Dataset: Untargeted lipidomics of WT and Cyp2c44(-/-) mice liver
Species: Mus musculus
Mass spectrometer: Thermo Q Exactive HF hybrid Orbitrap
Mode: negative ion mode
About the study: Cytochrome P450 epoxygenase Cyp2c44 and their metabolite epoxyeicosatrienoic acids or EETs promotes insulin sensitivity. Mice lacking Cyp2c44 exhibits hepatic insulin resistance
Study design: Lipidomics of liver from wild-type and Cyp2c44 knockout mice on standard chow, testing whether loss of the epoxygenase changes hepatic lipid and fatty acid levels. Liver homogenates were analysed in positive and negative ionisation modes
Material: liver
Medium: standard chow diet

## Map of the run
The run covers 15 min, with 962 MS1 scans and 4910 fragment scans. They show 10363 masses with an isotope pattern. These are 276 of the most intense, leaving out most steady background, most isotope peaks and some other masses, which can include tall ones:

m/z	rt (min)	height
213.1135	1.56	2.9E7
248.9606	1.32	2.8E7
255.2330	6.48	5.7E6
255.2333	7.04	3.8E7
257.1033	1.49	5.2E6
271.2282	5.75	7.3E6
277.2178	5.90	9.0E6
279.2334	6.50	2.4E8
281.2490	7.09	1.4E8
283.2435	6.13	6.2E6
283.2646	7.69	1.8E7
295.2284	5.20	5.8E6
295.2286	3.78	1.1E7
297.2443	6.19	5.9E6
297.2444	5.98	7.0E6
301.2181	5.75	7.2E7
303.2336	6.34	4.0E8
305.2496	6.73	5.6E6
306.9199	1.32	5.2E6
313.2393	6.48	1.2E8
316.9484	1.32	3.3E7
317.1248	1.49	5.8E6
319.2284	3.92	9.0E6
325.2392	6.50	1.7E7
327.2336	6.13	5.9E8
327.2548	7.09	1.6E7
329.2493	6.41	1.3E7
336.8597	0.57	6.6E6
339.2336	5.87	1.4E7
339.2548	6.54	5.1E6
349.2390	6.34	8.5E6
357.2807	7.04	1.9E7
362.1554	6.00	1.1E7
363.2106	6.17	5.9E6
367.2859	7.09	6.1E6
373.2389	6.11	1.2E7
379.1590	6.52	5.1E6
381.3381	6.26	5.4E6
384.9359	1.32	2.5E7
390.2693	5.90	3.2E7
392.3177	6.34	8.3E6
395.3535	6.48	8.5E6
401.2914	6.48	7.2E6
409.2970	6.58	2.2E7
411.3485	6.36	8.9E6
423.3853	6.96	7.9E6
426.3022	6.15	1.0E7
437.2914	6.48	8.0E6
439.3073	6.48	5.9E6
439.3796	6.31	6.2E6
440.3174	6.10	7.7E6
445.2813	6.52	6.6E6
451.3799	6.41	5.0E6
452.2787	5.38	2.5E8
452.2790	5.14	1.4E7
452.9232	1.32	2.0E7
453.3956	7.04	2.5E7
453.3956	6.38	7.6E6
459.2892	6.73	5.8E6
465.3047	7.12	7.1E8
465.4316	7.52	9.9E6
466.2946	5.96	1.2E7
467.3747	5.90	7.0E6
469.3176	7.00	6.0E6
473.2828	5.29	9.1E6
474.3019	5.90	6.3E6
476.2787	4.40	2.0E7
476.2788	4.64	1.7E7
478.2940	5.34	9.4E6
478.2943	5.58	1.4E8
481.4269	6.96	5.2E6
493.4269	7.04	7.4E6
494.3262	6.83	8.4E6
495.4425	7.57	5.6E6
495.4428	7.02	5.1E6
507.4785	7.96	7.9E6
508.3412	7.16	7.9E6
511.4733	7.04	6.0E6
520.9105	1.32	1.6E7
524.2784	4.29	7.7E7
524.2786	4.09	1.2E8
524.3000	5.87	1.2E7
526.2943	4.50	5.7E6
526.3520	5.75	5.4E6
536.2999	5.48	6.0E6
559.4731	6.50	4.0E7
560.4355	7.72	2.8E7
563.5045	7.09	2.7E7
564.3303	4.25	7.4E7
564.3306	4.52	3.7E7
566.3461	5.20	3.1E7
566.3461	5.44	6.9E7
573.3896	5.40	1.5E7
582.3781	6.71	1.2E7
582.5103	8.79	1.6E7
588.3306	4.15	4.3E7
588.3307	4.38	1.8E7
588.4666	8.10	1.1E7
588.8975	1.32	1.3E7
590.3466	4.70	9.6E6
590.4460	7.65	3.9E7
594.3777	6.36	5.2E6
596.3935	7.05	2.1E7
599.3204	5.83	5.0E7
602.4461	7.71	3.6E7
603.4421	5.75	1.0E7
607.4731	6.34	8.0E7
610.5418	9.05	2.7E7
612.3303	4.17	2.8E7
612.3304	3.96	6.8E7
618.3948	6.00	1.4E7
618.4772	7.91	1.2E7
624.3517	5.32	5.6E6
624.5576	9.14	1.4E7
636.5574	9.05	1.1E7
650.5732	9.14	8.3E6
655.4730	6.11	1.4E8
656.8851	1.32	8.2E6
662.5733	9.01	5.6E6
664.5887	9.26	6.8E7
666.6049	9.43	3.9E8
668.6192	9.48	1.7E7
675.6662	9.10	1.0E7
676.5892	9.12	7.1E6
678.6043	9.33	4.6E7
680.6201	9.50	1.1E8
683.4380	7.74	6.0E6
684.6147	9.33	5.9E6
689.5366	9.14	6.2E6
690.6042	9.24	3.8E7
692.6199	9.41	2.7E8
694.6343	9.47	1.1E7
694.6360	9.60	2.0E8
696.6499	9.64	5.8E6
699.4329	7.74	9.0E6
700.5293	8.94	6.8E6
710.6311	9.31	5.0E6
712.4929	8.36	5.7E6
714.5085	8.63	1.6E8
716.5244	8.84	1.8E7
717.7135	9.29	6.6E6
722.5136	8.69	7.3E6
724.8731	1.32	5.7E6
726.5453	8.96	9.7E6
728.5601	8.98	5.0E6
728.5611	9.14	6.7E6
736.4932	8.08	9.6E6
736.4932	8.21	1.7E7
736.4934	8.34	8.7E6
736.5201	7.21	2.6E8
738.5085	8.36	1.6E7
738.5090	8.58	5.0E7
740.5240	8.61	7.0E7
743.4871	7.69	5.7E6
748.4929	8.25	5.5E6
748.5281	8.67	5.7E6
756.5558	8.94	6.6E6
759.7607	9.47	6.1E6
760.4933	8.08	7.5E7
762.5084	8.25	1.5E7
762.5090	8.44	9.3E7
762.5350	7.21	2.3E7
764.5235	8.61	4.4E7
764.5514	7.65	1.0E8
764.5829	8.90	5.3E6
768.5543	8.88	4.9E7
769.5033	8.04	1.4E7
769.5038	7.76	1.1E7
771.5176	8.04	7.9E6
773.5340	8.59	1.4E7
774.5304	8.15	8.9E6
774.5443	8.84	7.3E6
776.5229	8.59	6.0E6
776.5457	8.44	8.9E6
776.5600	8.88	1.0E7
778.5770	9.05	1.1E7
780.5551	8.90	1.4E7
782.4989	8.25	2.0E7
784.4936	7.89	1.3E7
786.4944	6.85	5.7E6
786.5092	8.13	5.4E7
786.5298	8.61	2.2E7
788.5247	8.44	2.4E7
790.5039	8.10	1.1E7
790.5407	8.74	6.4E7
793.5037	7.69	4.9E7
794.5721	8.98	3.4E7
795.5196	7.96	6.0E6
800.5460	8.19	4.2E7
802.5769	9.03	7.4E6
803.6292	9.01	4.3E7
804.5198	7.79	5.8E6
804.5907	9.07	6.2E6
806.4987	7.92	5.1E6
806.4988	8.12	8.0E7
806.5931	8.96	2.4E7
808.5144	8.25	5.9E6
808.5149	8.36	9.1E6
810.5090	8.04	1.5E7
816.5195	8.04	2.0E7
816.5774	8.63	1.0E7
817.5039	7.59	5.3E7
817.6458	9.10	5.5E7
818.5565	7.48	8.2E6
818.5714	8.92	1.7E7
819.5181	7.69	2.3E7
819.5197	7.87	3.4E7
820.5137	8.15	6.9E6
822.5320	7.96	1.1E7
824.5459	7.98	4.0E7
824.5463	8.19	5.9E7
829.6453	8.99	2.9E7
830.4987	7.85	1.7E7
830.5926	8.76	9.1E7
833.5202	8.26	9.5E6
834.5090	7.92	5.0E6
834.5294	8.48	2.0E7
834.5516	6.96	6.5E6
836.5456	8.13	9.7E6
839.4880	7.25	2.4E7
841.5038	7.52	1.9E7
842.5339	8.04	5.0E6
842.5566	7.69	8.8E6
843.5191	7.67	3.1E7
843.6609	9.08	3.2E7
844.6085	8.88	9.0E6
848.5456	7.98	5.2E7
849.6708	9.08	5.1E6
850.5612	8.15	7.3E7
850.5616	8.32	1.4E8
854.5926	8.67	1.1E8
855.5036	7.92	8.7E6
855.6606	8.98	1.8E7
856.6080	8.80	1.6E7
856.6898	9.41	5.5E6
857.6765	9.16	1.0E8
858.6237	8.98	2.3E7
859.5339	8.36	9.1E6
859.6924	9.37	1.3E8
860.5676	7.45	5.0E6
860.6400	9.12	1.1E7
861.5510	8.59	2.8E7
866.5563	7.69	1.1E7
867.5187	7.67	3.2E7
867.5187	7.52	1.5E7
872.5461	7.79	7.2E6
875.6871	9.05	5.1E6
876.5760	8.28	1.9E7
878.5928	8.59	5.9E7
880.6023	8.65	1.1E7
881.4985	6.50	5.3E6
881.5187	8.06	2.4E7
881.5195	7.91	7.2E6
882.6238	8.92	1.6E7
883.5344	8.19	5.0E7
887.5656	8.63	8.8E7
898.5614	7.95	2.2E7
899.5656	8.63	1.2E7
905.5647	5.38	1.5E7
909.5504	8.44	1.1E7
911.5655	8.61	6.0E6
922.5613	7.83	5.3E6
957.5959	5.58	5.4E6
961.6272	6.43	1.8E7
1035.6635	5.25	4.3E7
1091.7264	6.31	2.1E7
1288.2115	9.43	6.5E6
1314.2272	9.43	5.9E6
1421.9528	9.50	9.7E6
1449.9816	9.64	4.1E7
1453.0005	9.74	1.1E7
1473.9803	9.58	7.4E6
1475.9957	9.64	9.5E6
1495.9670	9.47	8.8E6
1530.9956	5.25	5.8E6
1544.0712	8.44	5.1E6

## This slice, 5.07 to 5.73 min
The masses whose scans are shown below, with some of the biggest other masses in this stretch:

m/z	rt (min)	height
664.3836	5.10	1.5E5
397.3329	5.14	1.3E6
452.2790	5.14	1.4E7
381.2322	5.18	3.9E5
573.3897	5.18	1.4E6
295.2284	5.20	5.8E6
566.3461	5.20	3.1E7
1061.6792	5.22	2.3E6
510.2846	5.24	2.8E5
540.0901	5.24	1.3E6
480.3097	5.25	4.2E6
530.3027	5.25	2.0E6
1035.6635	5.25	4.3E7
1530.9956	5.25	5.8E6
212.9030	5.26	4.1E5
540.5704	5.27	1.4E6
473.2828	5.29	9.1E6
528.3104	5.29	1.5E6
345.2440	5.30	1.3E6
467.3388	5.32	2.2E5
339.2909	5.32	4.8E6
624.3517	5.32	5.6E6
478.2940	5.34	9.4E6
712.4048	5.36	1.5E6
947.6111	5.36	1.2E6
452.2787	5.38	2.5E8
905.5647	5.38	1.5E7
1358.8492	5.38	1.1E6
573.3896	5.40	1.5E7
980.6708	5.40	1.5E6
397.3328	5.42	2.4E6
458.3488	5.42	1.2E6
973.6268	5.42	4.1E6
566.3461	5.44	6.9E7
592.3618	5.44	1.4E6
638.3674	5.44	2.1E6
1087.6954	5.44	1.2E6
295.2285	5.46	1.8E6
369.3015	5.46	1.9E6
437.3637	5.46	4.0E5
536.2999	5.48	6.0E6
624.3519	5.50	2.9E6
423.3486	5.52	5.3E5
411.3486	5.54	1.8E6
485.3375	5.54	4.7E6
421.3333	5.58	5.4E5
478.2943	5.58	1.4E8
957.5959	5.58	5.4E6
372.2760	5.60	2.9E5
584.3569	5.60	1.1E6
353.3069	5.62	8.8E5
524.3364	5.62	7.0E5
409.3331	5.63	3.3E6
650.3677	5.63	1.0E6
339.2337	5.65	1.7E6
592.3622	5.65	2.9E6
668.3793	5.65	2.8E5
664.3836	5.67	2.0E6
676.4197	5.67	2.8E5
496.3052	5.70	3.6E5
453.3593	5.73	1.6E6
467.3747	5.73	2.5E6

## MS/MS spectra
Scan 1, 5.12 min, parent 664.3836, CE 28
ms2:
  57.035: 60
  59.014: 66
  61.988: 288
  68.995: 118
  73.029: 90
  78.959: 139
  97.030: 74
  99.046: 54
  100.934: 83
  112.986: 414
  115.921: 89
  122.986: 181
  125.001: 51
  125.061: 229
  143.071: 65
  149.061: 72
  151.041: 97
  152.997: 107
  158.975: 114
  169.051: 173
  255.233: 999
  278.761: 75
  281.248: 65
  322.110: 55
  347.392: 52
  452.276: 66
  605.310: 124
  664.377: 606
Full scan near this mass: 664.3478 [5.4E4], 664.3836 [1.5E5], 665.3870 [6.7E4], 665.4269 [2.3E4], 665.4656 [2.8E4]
Neutral losses: C3H9N to 605.310. Fragments with one fitting formula: 143.071 C7H11O3-, 125.061 C7H9O2-, 99.046 C5H7O2-, 97.030 C5H5O2-, 59.014 C2H3O2-, 57.035 C3H5O-.

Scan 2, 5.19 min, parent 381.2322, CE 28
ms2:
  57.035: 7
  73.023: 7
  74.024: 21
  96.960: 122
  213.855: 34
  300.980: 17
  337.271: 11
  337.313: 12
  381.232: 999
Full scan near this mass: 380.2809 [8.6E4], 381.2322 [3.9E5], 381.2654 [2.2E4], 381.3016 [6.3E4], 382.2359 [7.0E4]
Best ion formula, uncertain: C18H37O6S-.
Peak formulas, by exact mass: 57.035: C3H5O-; 96.960: HO4S-; 381.232: precursor

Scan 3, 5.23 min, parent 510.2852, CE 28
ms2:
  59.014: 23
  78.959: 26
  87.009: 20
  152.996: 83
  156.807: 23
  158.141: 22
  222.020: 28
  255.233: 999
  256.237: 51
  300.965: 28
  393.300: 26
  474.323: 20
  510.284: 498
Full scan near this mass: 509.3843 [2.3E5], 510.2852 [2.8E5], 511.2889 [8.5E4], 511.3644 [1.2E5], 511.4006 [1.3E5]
Likely formula C23H46NO9P ([M-H]-, ion C23H45NO9P-). Class: Glycerophospholipids.
Peak formulas, by exact mass: 152.996: C3H6O5P-; 255.233: C16H31O2-; 510.284: precursor
Possible structures for C23H46NO9P [M-H]- (probability): 16% CCCCCCCCCCCCCCCC(=O)OCC(O)COP(=O)(O)OCC(N)C(=O)OC (in silico); 3% CCCCCCCCCCCCCCCC(=O)OCC(COP(=O)(O)OCC(N)C(=O)O)OC (in silico); 81% not listed

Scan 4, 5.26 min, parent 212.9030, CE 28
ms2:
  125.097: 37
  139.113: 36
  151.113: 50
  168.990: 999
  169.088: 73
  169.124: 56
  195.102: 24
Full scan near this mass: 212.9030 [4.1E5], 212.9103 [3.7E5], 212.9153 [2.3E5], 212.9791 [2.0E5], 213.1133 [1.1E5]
Not annotated. The spectrum may be mixed.

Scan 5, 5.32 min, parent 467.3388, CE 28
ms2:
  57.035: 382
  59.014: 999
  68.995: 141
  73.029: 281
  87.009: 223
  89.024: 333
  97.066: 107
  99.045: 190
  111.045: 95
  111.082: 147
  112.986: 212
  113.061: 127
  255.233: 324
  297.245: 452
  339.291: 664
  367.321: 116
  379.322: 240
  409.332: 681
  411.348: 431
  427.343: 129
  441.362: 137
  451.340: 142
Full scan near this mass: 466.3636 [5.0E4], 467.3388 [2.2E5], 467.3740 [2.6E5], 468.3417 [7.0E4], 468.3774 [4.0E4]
Best ion formula, uncertain: C27H47O6-. The spectrum may be mixed.
Peak formulas, by exact mass: 57.035: C3H5O-; 59.014: C2H3O2-; 73.029: C3H5O2-; 87.009: C3H3O3-; 89.024: C3H5O3-; 97.066: C6H9O-; 99.045: C5H7O2-; 111.045: C6H7O2-; 111.082: C7H11O-; 113.061: C6H9O2-; 255.233: C16H31O2-; 297.245: C18H33O3-; 339.291: C21H39O3-; 367.321: C23H43O3-; 379.322: C24H43O3-; 409.332: C25H45O4-; 411.348: C25H47O4-

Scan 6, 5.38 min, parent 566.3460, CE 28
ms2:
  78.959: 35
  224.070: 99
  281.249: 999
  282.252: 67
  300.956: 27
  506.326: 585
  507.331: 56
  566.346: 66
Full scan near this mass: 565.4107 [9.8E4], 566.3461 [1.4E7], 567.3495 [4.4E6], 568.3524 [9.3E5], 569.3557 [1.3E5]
LPC 18:1, C26H52NO7P, [M+HCOO]-; lysophosphatidylcholine by its class-specific fragments.
Peak formulas, by exact mass: 224.070: C7H15NO5P-; 281.249: C18H33O2-; 506.326: C25H49NO7P-; 566.346: precursor

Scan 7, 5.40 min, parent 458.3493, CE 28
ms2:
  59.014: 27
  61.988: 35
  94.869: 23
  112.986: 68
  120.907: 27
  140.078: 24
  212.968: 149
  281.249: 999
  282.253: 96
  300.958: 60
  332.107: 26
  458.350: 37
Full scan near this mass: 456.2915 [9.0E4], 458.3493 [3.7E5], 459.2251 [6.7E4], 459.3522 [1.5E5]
Ranked ion formulas (unconfirmed): C25H48NO6- 0.53.

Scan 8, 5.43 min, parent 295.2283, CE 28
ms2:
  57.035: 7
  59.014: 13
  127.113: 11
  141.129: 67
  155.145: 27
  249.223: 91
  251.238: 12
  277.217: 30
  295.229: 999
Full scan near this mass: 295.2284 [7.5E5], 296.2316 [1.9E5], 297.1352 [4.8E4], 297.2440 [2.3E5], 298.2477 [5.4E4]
Lipid FA 18:2;O (C18H32O3, [M-H]-), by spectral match. Compound class: fatty acid.
Peak formulas, by exact mass: 127.113: C8H15O-; 141.129: C9H17O-; 155.145: C10H19O-; 249.223: C17H29O-; 277.217: C18H29O2-; 295.229: precursor

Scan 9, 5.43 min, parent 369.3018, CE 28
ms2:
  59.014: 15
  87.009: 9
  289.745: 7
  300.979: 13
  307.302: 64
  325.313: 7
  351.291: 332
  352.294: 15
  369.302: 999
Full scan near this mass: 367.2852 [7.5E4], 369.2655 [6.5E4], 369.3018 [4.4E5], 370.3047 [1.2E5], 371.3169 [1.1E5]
Ion formula C22H41O4-; adduct and structure open. Class: Fatty Acyls.
Peak formulas, by exact mass: 59.014: C2H3O2-; 307.302: C21H39O-; 351.291: C22H39O3-; 369.302: precursor

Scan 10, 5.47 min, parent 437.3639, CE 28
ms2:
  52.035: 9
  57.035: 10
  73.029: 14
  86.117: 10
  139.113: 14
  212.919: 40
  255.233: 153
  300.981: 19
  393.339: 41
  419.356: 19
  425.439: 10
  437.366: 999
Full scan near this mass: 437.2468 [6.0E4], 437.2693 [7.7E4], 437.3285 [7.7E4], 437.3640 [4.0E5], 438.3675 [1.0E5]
Ion formula C27H49O4-; adduct and structure open.
Peak formulas, by exact mass: 57.035: C3H5O-; 139.113: C9H15O-; 255.233: C16H31O2-; 393.339: C25H45O3-; 437.366: precursor

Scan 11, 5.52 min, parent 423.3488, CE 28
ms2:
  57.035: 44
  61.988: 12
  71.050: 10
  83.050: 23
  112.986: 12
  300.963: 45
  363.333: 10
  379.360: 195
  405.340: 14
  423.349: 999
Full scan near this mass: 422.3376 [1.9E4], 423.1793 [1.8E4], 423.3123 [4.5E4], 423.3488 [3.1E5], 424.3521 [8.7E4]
Likely formula C26H48O4 ([M-H]-, ion C26H47O4-). Class: Fatty Acyls.
Peak formulas, by exact mass: 57.035: C3H5O-; 71.050: C4H7O-; 83.050: C5H7O-; 379.360: C25H47O2-; 423.349: precursor

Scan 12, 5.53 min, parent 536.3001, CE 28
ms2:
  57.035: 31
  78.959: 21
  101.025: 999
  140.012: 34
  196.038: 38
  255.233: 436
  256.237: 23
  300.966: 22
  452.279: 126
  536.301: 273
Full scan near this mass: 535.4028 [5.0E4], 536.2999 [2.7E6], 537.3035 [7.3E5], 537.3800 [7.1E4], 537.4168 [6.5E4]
Ion formula C25H47NO9P-; adduct and structure open. Class: Glycerophospholipids.
Peak formulas, by exact mass: 101.025: C4H5O3-; 255.233: C16H31O2-; 452.279: C21H43NO7P-; 536.301: precursor

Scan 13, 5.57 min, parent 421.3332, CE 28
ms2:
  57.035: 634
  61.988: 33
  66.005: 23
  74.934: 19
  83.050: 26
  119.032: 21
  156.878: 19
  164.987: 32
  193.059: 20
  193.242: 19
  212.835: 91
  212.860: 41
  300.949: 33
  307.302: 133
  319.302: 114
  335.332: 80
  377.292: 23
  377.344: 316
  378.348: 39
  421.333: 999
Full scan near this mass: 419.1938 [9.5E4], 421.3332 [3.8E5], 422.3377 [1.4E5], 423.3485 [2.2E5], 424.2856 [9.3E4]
Likely formula C26H46O4 ([M-H]-, ion C26H45O4-).
Peak formulas, by exact mass: 57.035: C3H5O-; 83.050: C5H7O-; 307.302: C21H39O-; 319.302: C22H39O-; 335.332: C23H43O-; 377.344: C25H45O2-; 421.333: precursor

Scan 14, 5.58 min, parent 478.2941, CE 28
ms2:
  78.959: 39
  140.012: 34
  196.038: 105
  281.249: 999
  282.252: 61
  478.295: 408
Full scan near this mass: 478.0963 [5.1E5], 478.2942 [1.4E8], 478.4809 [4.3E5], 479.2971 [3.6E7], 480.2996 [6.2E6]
Level 3: LPE 18:1 | C23H46NO7P | [M-H]-. The chain is known only by its carbons and double bonds.
Peak formulas, by exact mass: 196.038: C5H11NO5P-; 281.249: C18H33O2-; 478.295: precursor

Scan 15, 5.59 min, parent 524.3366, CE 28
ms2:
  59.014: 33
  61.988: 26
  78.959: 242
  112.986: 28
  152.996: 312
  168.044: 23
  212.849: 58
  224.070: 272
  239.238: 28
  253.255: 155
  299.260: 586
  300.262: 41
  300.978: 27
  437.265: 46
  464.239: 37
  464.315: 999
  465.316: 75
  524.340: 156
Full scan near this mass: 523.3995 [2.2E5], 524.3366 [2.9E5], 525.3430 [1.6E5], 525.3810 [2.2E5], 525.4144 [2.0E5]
Ion formula C25H51NO8P-; adduct and structure open. Class: Glycerophospholipids.
Peak formulas, by exact mass: 78.959: O3P-; 152.996: C3H6O5P-; 224.070: C7H15NO5P-; 253.255: C17H33O-; 299.260: C18H35O3-; 464.315: C23H47NO6P-; 524.340: precursor

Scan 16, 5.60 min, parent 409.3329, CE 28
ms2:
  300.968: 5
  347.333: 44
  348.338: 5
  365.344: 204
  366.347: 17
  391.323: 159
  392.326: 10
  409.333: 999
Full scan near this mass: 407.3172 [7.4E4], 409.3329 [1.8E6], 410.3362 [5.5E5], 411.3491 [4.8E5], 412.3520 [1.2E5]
Likely formula C25H46O4 ([M-H]-, ion C25H45O4-).
Peak formulas, by exact mass: 347.333: C24H43O-; 365.344: C24H45O2-; 391.323: C25H43O3-; 409.333: precursor

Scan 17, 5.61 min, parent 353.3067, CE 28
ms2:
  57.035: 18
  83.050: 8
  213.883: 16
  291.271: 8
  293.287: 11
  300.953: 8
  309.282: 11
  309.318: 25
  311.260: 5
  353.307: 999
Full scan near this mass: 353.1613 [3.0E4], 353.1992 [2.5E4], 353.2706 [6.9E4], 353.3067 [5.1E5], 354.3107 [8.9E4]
Ion formula C22H41O3-; adduct and structure open.
Peak formulas, by exact mass: 57.035: C3H5O-; 83.050: C5H7O-; 291.271: C20H35O-; 309.282: C20H37O2-; 309.318: C21H41O-; 311.260: C19H35O3-; 353.307: precursor

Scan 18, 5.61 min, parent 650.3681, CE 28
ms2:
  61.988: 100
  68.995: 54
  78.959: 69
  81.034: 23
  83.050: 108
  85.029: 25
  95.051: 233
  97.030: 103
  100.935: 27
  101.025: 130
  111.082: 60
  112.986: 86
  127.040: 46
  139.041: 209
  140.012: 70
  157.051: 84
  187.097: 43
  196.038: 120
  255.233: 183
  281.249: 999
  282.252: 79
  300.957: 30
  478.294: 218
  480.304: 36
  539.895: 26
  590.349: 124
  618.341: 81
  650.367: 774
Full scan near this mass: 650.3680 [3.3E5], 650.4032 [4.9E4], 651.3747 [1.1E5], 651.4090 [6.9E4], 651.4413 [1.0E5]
Ion formula C31H57NO11P-; adduct and structure open. Class: Glycerophospholipids.
Peak formulas, by exact mass: 78.959: O3P-; 83.050: C5H7O-; 95.051: C6H7O-; 97.030: C5H5O2-; 101.025: C4H5O3-; 111.082: C7H11O-; 127.040: C6H7O3-; 139.041: C7H7O3-; 140.012: C2H7NO4P-; 157.051: C7H9O4-; 187.097: C9H15O4-; 196.038: C5H11NO5P-; 255.233: C16H31O2-; 281.249: C18H33O2-; 478.294: C23H45NO7P-; 590.349: C29H53NO9P-; 618.341: C30H53NO10P-; 650.367: precursor

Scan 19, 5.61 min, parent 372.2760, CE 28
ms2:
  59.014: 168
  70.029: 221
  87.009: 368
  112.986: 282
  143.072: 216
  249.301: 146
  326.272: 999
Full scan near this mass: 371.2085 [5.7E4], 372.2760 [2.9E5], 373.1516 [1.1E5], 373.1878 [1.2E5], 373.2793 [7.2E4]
Ion formula C20H38NO5-; adduct and structure open.
Peak formulas, by exact mass: 59.014: C2H3O2-; 87.009: C3H3O3-; 143.072: C7H11O3-; 326.272: C19H36NO3-

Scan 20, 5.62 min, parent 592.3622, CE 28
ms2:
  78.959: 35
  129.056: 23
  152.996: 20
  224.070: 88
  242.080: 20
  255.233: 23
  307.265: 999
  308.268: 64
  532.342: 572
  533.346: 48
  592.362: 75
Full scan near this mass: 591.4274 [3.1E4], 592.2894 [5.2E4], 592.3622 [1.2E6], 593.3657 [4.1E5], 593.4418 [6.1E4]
LPC 20:2, C28H54NO7P, [M+HCOO]-; lysophosphatidylcholine by its class-specific fragments. The chain is known only by its carbons and double bonds.
Peak formulas, by exact mass: 224.070: C7H15NO5P-; 307.265: C20H35O2-; 532.342: C27H51NO7P-; 592.362: precursor

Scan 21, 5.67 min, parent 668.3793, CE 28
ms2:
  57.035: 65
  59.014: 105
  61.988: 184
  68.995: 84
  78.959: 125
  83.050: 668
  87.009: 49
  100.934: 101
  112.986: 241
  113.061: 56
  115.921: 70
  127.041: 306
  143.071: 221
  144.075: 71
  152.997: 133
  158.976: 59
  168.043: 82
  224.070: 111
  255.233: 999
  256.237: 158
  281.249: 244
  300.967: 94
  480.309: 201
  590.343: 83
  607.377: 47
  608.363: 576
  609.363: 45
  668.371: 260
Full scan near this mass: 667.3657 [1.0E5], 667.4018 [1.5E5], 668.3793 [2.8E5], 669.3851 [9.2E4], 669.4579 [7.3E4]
Ion formula C31H59NO12P-; adduct and structure open. Class: Glycerophospholipids.
Peak formulas, by exact mass: 57.035: C3H5O-; 59.014: C2H3O2-; 78.959: O3P-; 83.050: C5H7O-; 87.009: C3H3O3-; 113.061: C6H9O2-; 127.041: C6H7O3-; 143.071: C7H11O3-; 152.997: C3H6O5P-; 168.043: C4H11NO4P-; 224.070: C7H15NO5P-; 255.233: C16H31O2-; 281.249: C18H33O2-; 480.309: C23H47NO7P-

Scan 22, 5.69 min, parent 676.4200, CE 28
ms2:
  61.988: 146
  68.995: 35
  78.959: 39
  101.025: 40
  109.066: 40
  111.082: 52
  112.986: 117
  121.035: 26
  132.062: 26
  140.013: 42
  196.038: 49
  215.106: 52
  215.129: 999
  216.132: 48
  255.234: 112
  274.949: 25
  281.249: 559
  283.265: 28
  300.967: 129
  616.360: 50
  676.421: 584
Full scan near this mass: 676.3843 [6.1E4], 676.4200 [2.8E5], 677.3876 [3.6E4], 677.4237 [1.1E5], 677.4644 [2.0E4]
Ion formula C34H63NO10P-; adduct and structure open. Class: Glycerophospholipids.
Peak formulas, by exact mass: 101.025: C4H5O3-; 111.082: C7H11O-; 140.013: C2H7NO4P-; 196.038: C5H11NO5P-; 215.106: C7H20O5P-; 215.129: C11H19O4-; 255.234: C16H31O2-; 281.249: C18H33O2-; 676.421: precursor

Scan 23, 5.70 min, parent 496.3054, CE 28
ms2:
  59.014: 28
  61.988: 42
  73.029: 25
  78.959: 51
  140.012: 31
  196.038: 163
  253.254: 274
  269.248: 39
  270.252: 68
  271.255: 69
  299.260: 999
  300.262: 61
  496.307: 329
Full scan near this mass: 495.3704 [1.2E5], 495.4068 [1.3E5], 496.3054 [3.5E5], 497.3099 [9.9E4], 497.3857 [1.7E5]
Ion formula C23H47NO8P-; adduct and structure open. Class: Glycerophospholipids.
Peak formulas, by exact mass: 78.959: O3P-; 196.038: C5H11NO5P-; 253.254: C17H33O-; 299.260: C18H35O3-; 496.307: precursor

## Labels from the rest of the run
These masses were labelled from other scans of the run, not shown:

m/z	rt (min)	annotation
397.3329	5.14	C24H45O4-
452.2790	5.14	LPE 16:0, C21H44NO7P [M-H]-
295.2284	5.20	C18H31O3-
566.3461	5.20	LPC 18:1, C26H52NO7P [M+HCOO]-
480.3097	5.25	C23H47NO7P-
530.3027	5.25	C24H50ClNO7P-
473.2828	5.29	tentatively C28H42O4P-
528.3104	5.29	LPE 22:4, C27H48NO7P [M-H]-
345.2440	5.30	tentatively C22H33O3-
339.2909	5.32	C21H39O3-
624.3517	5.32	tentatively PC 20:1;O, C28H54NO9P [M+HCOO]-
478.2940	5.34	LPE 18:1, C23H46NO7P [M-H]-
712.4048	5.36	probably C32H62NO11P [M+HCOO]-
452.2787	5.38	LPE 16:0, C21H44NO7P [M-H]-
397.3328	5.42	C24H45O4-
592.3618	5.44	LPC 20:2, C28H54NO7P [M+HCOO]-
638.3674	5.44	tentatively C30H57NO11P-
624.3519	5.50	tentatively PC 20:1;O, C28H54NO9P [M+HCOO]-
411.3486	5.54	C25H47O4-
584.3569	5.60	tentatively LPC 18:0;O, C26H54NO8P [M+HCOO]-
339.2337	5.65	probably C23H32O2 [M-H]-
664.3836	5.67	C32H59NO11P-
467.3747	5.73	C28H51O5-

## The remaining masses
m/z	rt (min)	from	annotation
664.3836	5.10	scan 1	not assigned
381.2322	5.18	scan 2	tentatively C18H37O6S-
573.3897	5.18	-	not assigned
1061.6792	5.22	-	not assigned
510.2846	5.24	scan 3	probably C23H46NO9P [M-H]-
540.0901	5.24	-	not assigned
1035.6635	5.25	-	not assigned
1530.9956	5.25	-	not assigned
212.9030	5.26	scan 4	not assigned
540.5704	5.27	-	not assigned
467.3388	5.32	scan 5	tentatively C27H47O6- (the spectrum may be mixed)
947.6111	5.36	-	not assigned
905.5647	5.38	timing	probably [2M-H]- of the molecule that gives 452.2787 (LPE 16:0)
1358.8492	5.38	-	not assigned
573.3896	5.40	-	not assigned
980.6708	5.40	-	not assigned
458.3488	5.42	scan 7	not assigned
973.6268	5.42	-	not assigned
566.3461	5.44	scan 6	LPC 18:1, C26H52NO7P [M+HCOO]-
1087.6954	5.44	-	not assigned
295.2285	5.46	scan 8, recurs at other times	putatively FA 18:2;O, C18H32O3 [M-H]- (perhaps background, or a peak's tail)
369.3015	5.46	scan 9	C22H41O4-
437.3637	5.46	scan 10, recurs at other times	C27H49O4- (perhaps background, or a peak's tail)
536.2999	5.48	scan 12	C25H47NO9P-
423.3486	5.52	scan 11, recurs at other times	probably C26H48O4 [M-H]- (perhaps background, or a peak's tail)
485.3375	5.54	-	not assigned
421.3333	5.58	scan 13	probably C26H46O4 [M-H]-
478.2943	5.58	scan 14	LPE 18:1, C23H46NO7P [M-H]-
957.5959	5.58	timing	probably [2M-H]- of the molecule that gives 478.2943 (LPE 18:1)
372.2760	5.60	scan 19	C20H38NO5-
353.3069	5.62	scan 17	C22H41O3-
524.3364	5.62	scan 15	C25H51NO8P-
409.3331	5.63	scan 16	probably C25H46O4 [M-H]-
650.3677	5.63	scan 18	C31H57NO11P-
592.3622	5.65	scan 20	LPC 20:2, C28H54NO7P [M+HCOO]-
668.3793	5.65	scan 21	C31H59NO12P-
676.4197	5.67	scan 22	C34H63NO10P-
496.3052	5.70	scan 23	C23H47NO8P-
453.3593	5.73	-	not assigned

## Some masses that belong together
- At 5.38 min, 2 masses probably come from one molecule, LPE 16:0 (C21H44NO7P): 452.2787 [M-H]- and 905.5647 [2M-H]-.
- At 5.58 min, 2 masses probably come from one molecule, LPE 18:1 (C23H46NO7P): 478.2943 [M-H]- and 957.5959 [2M-H]-.